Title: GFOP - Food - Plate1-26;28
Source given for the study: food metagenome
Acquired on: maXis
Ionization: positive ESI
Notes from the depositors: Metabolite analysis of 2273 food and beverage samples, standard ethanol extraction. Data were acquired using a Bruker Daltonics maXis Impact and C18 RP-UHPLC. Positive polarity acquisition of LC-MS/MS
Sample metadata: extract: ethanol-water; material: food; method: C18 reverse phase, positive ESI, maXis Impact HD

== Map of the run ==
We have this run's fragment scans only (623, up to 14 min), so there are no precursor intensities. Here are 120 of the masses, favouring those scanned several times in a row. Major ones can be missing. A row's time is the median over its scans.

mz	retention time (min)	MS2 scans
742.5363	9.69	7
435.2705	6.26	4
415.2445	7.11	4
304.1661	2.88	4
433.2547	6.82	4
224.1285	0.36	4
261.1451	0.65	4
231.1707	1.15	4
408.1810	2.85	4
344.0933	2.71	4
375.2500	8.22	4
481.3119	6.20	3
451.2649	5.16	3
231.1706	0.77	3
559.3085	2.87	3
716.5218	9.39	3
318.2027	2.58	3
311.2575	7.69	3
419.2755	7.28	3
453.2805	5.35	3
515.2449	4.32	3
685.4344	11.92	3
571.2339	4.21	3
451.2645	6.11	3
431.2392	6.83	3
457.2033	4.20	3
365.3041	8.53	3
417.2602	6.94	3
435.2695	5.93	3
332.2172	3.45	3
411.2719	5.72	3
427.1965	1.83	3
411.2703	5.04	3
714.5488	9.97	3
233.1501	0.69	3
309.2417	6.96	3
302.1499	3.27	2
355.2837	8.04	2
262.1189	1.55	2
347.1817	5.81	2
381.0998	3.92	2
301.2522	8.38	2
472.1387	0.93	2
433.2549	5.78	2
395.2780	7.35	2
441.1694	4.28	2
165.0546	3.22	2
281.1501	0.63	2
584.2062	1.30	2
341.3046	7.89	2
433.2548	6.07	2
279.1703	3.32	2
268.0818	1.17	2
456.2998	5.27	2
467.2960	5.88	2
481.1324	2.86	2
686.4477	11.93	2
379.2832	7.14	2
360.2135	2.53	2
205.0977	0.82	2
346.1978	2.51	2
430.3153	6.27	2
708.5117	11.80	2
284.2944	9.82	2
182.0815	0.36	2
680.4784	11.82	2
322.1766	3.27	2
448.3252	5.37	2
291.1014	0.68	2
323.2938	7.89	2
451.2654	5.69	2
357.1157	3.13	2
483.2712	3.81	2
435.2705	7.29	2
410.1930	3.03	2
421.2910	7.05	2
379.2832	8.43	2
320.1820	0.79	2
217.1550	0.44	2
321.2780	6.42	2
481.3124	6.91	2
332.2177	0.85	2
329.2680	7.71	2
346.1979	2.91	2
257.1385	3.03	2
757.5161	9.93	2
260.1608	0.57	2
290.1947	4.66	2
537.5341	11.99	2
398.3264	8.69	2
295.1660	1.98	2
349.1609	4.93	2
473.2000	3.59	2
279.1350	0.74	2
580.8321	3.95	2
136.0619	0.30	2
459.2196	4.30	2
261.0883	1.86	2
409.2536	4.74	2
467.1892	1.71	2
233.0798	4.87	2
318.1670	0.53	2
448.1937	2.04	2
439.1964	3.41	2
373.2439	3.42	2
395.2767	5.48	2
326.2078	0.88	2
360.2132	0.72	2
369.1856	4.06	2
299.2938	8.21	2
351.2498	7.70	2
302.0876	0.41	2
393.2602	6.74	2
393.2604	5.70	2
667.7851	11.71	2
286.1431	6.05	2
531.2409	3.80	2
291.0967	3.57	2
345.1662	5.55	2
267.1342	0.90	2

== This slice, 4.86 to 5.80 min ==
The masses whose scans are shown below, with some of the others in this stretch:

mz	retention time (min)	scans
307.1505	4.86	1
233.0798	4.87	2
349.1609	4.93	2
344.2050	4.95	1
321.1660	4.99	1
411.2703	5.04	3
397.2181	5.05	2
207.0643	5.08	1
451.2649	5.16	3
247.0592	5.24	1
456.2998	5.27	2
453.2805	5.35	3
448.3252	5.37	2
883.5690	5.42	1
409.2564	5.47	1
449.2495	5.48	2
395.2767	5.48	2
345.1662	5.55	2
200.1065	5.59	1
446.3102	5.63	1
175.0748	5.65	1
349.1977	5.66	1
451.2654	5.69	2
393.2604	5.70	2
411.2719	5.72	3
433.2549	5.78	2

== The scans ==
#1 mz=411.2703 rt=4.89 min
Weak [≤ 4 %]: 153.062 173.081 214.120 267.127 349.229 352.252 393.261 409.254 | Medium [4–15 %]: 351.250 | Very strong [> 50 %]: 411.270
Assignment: Likely formula C21H40O6 ([M+Na]+, ion C21H40NaO6+). A better scan would help confirm this.
Annotated peaks:
  m/z 411.270 C21H40NaO6+ (precursor)
  m/z 393.261 C21H38NaO5+ (H2O lost)
  m/z 351.250 C19H36NaO4+ (C2H4O2 lost)
  m/z 173.081 C8H13O4+

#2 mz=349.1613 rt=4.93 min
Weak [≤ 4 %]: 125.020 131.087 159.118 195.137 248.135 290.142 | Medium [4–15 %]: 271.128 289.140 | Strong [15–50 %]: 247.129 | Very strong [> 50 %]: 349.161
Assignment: Likely formula C17H26O6 ([M+Na]+, ion C17H26NaO6+). Another ion of the same compound would help confirm this.
Annotated peaks:
  m/z 349.161 C17H26NaO6+ (precursor)
  m/z 289.140 C15H22NaO4+ (C2H4O2 lost)
  m/z 271.128 C15H20NaO3+ (C2H6O3 lost)
  m/z 247.129 C13H20NaO3+
  m/z 159.118 C12H15+
  m/z 131.087 C10H11+
  m/z 125.020 C4H6NaO3+

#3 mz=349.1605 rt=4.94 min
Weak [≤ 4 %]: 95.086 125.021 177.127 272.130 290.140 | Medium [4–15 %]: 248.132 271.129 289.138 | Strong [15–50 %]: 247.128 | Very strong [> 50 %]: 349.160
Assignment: Likely formula C17H26O6 ([M+Na]+, ion C17H26NaO6+). Another ion of the same compound would help confirm this.
Annotated peaks:
  m/z 349.160 C17H26NaO6+ (precursor)
  m/z 289.138 C15H22NaO4+ (C2H4O2 lost)
  m/z 271.129 C15H20NaO3+ (C2H6O3 lost)
  m/z 247.128 C13H20NaO3+
  m/z 177.127 C12H17O+
  m/z 125.021 C4H6NaO3+
  m/z 95.086 C7H11+

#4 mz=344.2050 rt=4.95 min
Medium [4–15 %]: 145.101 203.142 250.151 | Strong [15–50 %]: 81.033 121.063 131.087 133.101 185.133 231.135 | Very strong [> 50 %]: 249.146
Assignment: Appears at about the same time as scan 2, and together they fit one molecule, C17H26O6, as [M+Na]+ there and [M+NH4]+ here. That would make the ion C17H30NO6+.
Annotated peaks:
  m/z 249.146 C15H21O3+
  m/z 203.142 C14H19O+
  m/z 185.133 C14H17+
  m/z 145.101 C11H13+
  m/z 133.101 C10H13+
  m/z 131.087 C10H11+
  m/z 121.063 C8H9O+
  m/z 81.033 C5H5O+

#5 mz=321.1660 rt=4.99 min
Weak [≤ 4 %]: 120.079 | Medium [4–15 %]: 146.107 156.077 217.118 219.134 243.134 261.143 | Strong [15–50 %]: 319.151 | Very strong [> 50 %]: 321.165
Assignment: Tentative composition C16H26NaO5+. Another ion of the same compound would help confirm this.

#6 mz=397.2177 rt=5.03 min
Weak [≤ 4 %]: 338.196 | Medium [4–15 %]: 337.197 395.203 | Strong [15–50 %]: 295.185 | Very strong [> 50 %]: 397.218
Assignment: Tentative composition C19H34NaO7+. A better scan would help confirm this.

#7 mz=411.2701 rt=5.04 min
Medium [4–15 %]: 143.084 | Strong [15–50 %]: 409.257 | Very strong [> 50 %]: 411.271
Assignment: The ion is C21H40NaO6+. A better scan would help confirm this.

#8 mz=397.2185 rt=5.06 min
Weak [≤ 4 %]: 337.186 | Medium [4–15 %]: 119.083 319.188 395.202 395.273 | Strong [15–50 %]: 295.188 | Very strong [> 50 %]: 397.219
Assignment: Tentative composition C19H34NaO7+.
Possible structures for C19H34O7 [M+Na]+ (probability):
  30% CCC(O)C(C)=CC(O)CCCC1(OC)CC(C)C(CC(=O)OC)OO1
  3% COC(=O)CC1OOC(CCCC=CC(C)(OC)C(C)O)(OC)CC1C
  67% something else

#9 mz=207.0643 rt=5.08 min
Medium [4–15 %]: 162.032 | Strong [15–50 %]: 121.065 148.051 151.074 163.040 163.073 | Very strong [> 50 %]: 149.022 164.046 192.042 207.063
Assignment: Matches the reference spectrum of Citropten. Formula C11H10O4, ion [M+H]+, structure COc1cc(OC)c2ccc(=O)oc2c1.
Annotated peaks:
  m/z 207.063 C11H11O4+ (precursor)
  m/z 163.040 C9H7O3+ (C2H4O lost)
  m/z 151.074 C9H11O2+ (C2O2 lost)
  m/z 149.022 C8H5O3+ (C3H6O lost)
  m/z 121.065 C8H9O+ (C3H2O3 lost)

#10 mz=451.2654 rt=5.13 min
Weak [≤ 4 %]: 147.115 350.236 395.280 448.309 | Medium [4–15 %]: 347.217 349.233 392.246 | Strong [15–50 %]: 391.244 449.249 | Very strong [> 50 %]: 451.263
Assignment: Likely formula C23H40O7 ([M+Na]+, ion C23H40NaO7+).
Annotated peaks:
  m/z 451.263 C23H40NaO7+ (precursor)
  m/z 391.244 C21H36NaO5+ (C2H4O2 lost)
  m/z 349.233 C19H34NaO4+
  m/z 347.217 C19H32NaO4+

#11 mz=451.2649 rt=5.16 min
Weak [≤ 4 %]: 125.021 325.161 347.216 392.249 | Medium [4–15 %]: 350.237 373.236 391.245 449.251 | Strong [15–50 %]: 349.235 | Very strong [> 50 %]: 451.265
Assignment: Likely formula C23H40O7 ([M+Na]+, ion C23H40NaO7+).
Annotated peaks:
  m/z 451.265 C23H40NaO7+ (precursor)
  m/z 391.245 C21H36NaO5+ (C2H4O2 lost)
  m/z 347.216 C19H32NaO4+
  m/z 325.161 C15H26NaO6+
  m/z 125.021 C4H6NaO3+

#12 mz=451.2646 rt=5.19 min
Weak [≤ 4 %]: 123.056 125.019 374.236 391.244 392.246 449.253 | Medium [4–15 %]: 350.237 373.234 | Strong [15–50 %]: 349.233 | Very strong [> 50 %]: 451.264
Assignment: Likely formula C23H40O7 ([M+Na]+, ion C23H40NaO7+).
Annotated peaks:
  m/z 451.264 C23H40NaO7+ (precursor)
  m/z 391.244 C21H36NaO5+ (C2H4O2 lost)
  m/z 349.233 C19H34NaO4+

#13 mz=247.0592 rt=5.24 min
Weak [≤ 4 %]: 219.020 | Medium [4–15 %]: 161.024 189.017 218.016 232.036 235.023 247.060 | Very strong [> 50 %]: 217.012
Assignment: Putatively Isopimpinellin (C13H10O5, [M+H]+): COc1c2ccoc2c(OC)c2oc(=O)ccc12.
Annotated peaks:
  m/z 247.060 C13H11O5+ (precursor)
  m/z 161.024 C9H5O3+ (C4H6O2 lost)

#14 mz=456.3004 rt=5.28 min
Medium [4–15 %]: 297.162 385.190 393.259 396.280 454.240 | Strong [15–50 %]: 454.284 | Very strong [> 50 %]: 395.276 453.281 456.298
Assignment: Ranked ion formulas (unconfirmed): C30H38N3O+, score 0.40.

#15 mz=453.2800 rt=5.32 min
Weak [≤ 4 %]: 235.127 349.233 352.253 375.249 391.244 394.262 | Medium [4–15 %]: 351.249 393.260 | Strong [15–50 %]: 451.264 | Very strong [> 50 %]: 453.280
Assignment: Likely formula C23H42O7 ([M+Na]+, ion C23H42NaO7+).
Annotated peaks:
  m/z 453.280 C23H42NaO7+ (precursor)
  m/z 393.260 C21H38NaO5+ (C2H4O2 lost)
  m/z 391.244 C21H36NaO5+ (C2H6O2 lost)
  m/z 349.233 C19H34NaO4+

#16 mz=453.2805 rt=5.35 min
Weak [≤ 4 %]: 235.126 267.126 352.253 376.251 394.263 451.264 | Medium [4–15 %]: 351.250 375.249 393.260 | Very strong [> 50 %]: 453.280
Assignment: Likely formula C23H42O7 ([M+Na]+, ion C23H42NaO7+).
Annotated peaks:
  m/z 453.280 C23H42NaO7+ (precursor)
  m/z 393.260 C21H38NaO5+ (C2H4O2 lost)

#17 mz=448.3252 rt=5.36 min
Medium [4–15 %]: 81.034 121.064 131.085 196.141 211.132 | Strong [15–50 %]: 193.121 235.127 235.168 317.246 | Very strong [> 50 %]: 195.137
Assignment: Comes out with scan 15, and the two masses fit one molecule, C23H42O7, as [M+Na]+ there and [M+NH4]+ here. So this ion is probably C23H46NO7+.
Annotated peaks:
  m/z 317.246 C21H33O2+
  m/z 235.168 C15H23O2+
  m/z 211.132 C12H19O3+
  m/z 195.137 C12H19O2+
  m/z 193.121 C12H17O2+
  m/z 131.085 C10H11+
  m/z 121.064 C8H9O+
  m/z 81.034 C5H5O+

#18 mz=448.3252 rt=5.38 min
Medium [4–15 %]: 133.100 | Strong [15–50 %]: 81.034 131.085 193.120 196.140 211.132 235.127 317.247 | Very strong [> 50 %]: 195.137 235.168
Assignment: Appears at about the same time as scan 15, and the two masses fit one molecule, C23H42O7, as [M+Na]+ there and [M+NH4]+ here. That would make the ion C23H46NO7+.
Annotated peaks:
  m/z 317.247 C21H33O2+
  m/z 235.168 C15H23O2+
  m/z 211.132 C12H19O3+
  m/z 195.137 C12H19O2+
  m/z 193.120 C12H17O2+
  m/z 133.100 C10H13+
  m/z 131.085 C10H11+
  m/z 81.034 C5H5O+

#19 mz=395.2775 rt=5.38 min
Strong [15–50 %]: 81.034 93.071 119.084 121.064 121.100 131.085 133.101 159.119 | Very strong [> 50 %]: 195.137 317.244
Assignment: Likely formula C23H38O5 ([M+H]+, ion C23H39O5+).
Annotated peaks:
  m/z 317.244 C21H33O2+ (C2H6O3 lost)
  m/z 195.137 C12H19O2+
  m/z 133.101 C10H13+
  m/z 131.085 C10H11+
  m/z 121.100 C9H13+
  m/z 121.064 C8H9O+
  m/z 119.084 C9H11+
  m/z 93.071 C7H9+
  m/z 81.034 C5H5O+

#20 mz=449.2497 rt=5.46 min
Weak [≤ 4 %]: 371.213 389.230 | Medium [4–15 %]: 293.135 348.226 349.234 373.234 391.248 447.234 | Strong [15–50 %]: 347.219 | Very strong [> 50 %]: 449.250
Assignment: Tentative composition C23H38NaO7+.
Annotated peaks:
  m/z 449.250 C23H38NaO7+ (precursor)
  m/z 389.230 C21H34NaO5+ (C2H4O2 lost)
  m/z 293.135 C14H22NaO5+

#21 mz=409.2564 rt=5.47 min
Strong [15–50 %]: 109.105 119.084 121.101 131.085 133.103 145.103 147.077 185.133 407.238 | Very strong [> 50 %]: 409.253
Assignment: Unknown.

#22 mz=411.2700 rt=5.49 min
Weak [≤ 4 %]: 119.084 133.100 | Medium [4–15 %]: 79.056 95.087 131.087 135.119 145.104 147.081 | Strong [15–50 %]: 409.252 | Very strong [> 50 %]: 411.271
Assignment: Unknown.

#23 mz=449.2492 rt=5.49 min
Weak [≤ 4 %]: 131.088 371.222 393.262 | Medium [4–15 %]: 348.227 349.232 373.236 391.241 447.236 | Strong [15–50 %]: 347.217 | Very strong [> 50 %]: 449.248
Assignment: Tentative composition C23H38NaO7+.
Annotated peaks:
  m/z 449.248 C23H38NaO7+ (precursor)
  m/z 349.232 C19H34NaO4+
  m/z 347.217 C19H32NaO4+

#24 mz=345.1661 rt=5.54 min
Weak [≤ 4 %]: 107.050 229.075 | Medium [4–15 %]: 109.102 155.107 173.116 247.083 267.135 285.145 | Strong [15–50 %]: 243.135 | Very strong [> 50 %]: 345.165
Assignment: Precursor loses C2H4O2 to 285.145. Small ions: 109.102 C8H13+.

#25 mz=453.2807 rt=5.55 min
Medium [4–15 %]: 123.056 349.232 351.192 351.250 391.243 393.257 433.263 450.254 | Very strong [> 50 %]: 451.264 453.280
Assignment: Likely formula C23H42O7 ([M+Na]+, ion C23H42NaO7+).

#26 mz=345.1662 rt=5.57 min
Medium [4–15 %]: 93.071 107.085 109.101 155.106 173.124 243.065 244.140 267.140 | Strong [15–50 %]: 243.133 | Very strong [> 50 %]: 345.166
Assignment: Small ions: 93.071 C7H9+.

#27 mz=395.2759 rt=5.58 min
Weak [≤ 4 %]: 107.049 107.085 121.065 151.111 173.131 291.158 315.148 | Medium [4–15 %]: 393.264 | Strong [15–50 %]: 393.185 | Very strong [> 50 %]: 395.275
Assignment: Tentative composition C23H39O5+. A better scan would help confirm this.

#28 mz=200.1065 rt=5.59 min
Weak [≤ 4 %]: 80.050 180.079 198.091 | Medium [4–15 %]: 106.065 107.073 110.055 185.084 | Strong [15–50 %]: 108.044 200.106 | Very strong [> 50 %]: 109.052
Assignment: [M+H]+ of C13H13NO; a weak lead is 3-(4-methylanilino)phenol, Cc1ccc(Nc2cccc(O)c2)cc1 or something close to it. Likely class: Benzene and substituted derivatives.
Annotated peaks:
  m/z 200.106 C13H14NO+ (precursor)
  m/z 108.044 C6H6NO+ (C7H8 lost)
  m/z 106.065 C7H8N+ (C6H6O lost)

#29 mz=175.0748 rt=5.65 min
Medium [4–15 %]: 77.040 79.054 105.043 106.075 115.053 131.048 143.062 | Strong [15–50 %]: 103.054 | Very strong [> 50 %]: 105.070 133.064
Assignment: The ion is C11H11O2+.
Annotated peaks:
  m/z 133.064 C9H9O+ (C2H2O lost)
  m/z 131.048 C9H7O+ (C2H4O lost)
  m/z 115.053 C9H7+ (C2H4O2 lost)
  m/z 105.070 C8H9+ (C3H2O2 lost)
  m/z 103.054 C8H7+ (C3H4O2 lost)
  m/z 79.054 C6H7+ (C5H4O2 lost)
  m/z 77.040 C6H5+ (C5H6O2 lost)

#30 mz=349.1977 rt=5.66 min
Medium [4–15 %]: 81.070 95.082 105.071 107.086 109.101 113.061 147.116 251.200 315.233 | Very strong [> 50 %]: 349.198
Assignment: Tentative composition C20H29O5+. A better scan would help confirm this.
Annotated peaks:
  m/z 349.198 C20H29O5+ (precursor)
  m/z 251.200 C16H27O2+ (C4H2O3 lost)
  m/z 147.116 C11H15+
  m/z 113.061 C6H9O2+
  m/z 109.101 C8H13+
  m/z 107.086 C8H11+
  m/z 105.071 C8H9+
  m/z 81.070 C6H9+

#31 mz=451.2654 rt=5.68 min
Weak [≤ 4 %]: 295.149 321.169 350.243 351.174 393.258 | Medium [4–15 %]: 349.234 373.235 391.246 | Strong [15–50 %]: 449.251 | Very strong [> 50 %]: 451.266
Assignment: Tentative composition C23H40NaO7+.
Annotated peaks:
  m/z 451.266 C23H40NaO7+ (precursor)
  m/z 393.258 C21H38NaO5+ (C2H2O2 lost)
  m/z 391.246 C21H36NaO5+ (C2H4O2 lost)
  m/z 351.174 C17H28NaO6+
  m/z 321.169 C16H26NaO5+
  m/z 295.149 C14H24NaO5+

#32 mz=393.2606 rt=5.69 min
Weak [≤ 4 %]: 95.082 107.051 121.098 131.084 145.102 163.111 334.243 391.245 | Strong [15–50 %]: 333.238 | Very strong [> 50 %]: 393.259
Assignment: Likely formula C21H38O5 ([M+Na]+, ion C21H38NaO5+).
Annotated peaks:
  m/z 393.259 C21H38NaO5+ (precursor)
  m/z 333.238 C19H34NaO3+ (C2H4O2 lost)
  m/z 163.111 C11H15O+
  m/z 145.102 C11H13+
  m/z 107.051 C7H7O+
Possible structures for C21H38O5 [M+Na]+ (probability):
  9% [(2R,4R)-2-acetyloxy-1-hydroxyheptadec-16-en-4-yl] acetate, C=CCCCCCCCCCCCC(CC(CO)OC(C)=O)OC(C)=O
  4% 1,4r-diacetoxy-2r-hydroxy-n-heptadeca-16-ene, C=CCCCCCCCCCCCC(CC(O)COC(C)=O)OC(C)=O
  3% 8-acetyl-13-acetyloxyheptadecanoic acid, CCCCC(CCCCC(CCCCCCC(=O)O)C(C)=O)OC(C)=O
  84% something else

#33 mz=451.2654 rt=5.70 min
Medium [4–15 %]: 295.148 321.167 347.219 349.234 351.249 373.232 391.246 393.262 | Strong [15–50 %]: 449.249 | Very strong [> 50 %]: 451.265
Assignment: Tentative composition C23H40NaO7+.
Annotated peaks:
  m/z 451.265 C23H40NaO7+ (precursor)
  m/z 391.246 C21H36NaO5+ (C2H4O2 lost)
  m/z 373.232 C21H34NaO4+ (C2H6O3 lost)
  m/z 321.167 C16H26NaO5+

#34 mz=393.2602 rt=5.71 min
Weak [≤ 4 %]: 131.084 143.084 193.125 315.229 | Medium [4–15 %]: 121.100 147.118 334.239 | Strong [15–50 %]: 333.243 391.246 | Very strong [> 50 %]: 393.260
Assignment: Likely formula C21H38O5 ([M+Na]+, ion C21H38NaO5+).
Annotated peaks:
  m/z 393.260 C21H38NaO5+ (precursor)
  m/z 147.118 C11H15+

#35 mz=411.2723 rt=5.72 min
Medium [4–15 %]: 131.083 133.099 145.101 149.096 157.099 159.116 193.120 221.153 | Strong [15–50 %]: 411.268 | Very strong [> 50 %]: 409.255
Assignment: The ion is C23H39O6+. Another ion of the same compound would help confirm this.

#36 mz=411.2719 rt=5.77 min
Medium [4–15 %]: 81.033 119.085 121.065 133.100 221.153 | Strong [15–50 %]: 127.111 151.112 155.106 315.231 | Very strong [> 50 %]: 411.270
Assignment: Tentative composition C21H40NaO6+. Another ion of the same compound would help confirm this.
Annotated peaks:
  m/z 411.270 C21H40NaO6+ (precursor)
  m/z 151.112 C10H15O+
  m/z 127.111 C8H15O+
  m/z 121.065 C8H9O+
  m/z 119.085 C9H11+
  m/z 81.033 C5H5O+

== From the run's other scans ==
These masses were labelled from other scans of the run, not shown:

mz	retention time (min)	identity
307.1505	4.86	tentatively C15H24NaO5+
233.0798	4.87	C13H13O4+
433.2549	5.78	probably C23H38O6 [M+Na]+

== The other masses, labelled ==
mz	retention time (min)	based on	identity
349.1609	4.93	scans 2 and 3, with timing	probably [M+Na]+ of the molecule that gives 344.2050 (C17H26O6)
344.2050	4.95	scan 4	probably C17H26O6 [M+NH4]+
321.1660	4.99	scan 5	tentatively C16H26NaO5+
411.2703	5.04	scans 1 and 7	probably C21H40O6 [M+Na]+
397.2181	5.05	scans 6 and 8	tentatively C19H34NaO7+
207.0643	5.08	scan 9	putatively Citropten, C11H10O4 [M+H]+
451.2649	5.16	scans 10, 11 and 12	probably C23H40O7 [M+Na]+
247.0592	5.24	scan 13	putatively Isopimpinellin, C13H10O5 [M+H]+
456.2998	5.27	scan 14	unassigned
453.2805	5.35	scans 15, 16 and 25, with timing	probably [M+Na]+ of the molecule that gives 448.3252 (C23H42O7)
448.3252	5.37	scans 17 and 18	probably C23H42O7 [M+NH4]+
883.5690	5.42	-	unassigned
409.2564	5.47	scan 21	unassigned
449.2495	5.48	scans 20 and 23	tentatively C23H38NaO7+
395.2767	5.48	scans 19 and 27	probably C23H38O5 [M+H]+
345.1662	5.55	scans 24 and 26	unassigned
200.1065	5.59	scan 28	tentatively 3-(4-methylanilino)phenol or an isomer, C13H13NO [M+H]+
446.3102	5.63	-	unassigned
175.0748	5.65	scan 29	C11H11O2+
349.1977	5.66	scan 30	tentatively C20H29O5+
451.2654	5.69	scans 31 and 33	tentatively C23H40NaO7+
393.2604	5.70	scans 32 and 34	probably C21H38O5 [M+Na]+
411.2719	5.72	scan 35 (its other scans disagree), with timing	probably [M+H]+ of the molecule that gives 433.2549 (C23H38O6)

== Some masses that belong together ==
- At 4.95 min, 2 masses probably come from one molecule, C17H26O6: 344.2050 [M+NH4]+ and 349.1609 [M+Na]+.
- At 5.37 min, 2 masses probably come from one molecule, C23H42O7: 448.3252 [M+NH4]+ and 453.2805 [M+Na]+.
- At 5.78 min, 2 masses probably come from one molecule, C23H38O6: 433.2549 [M+Na]+ and 411.2719 [M+H]+.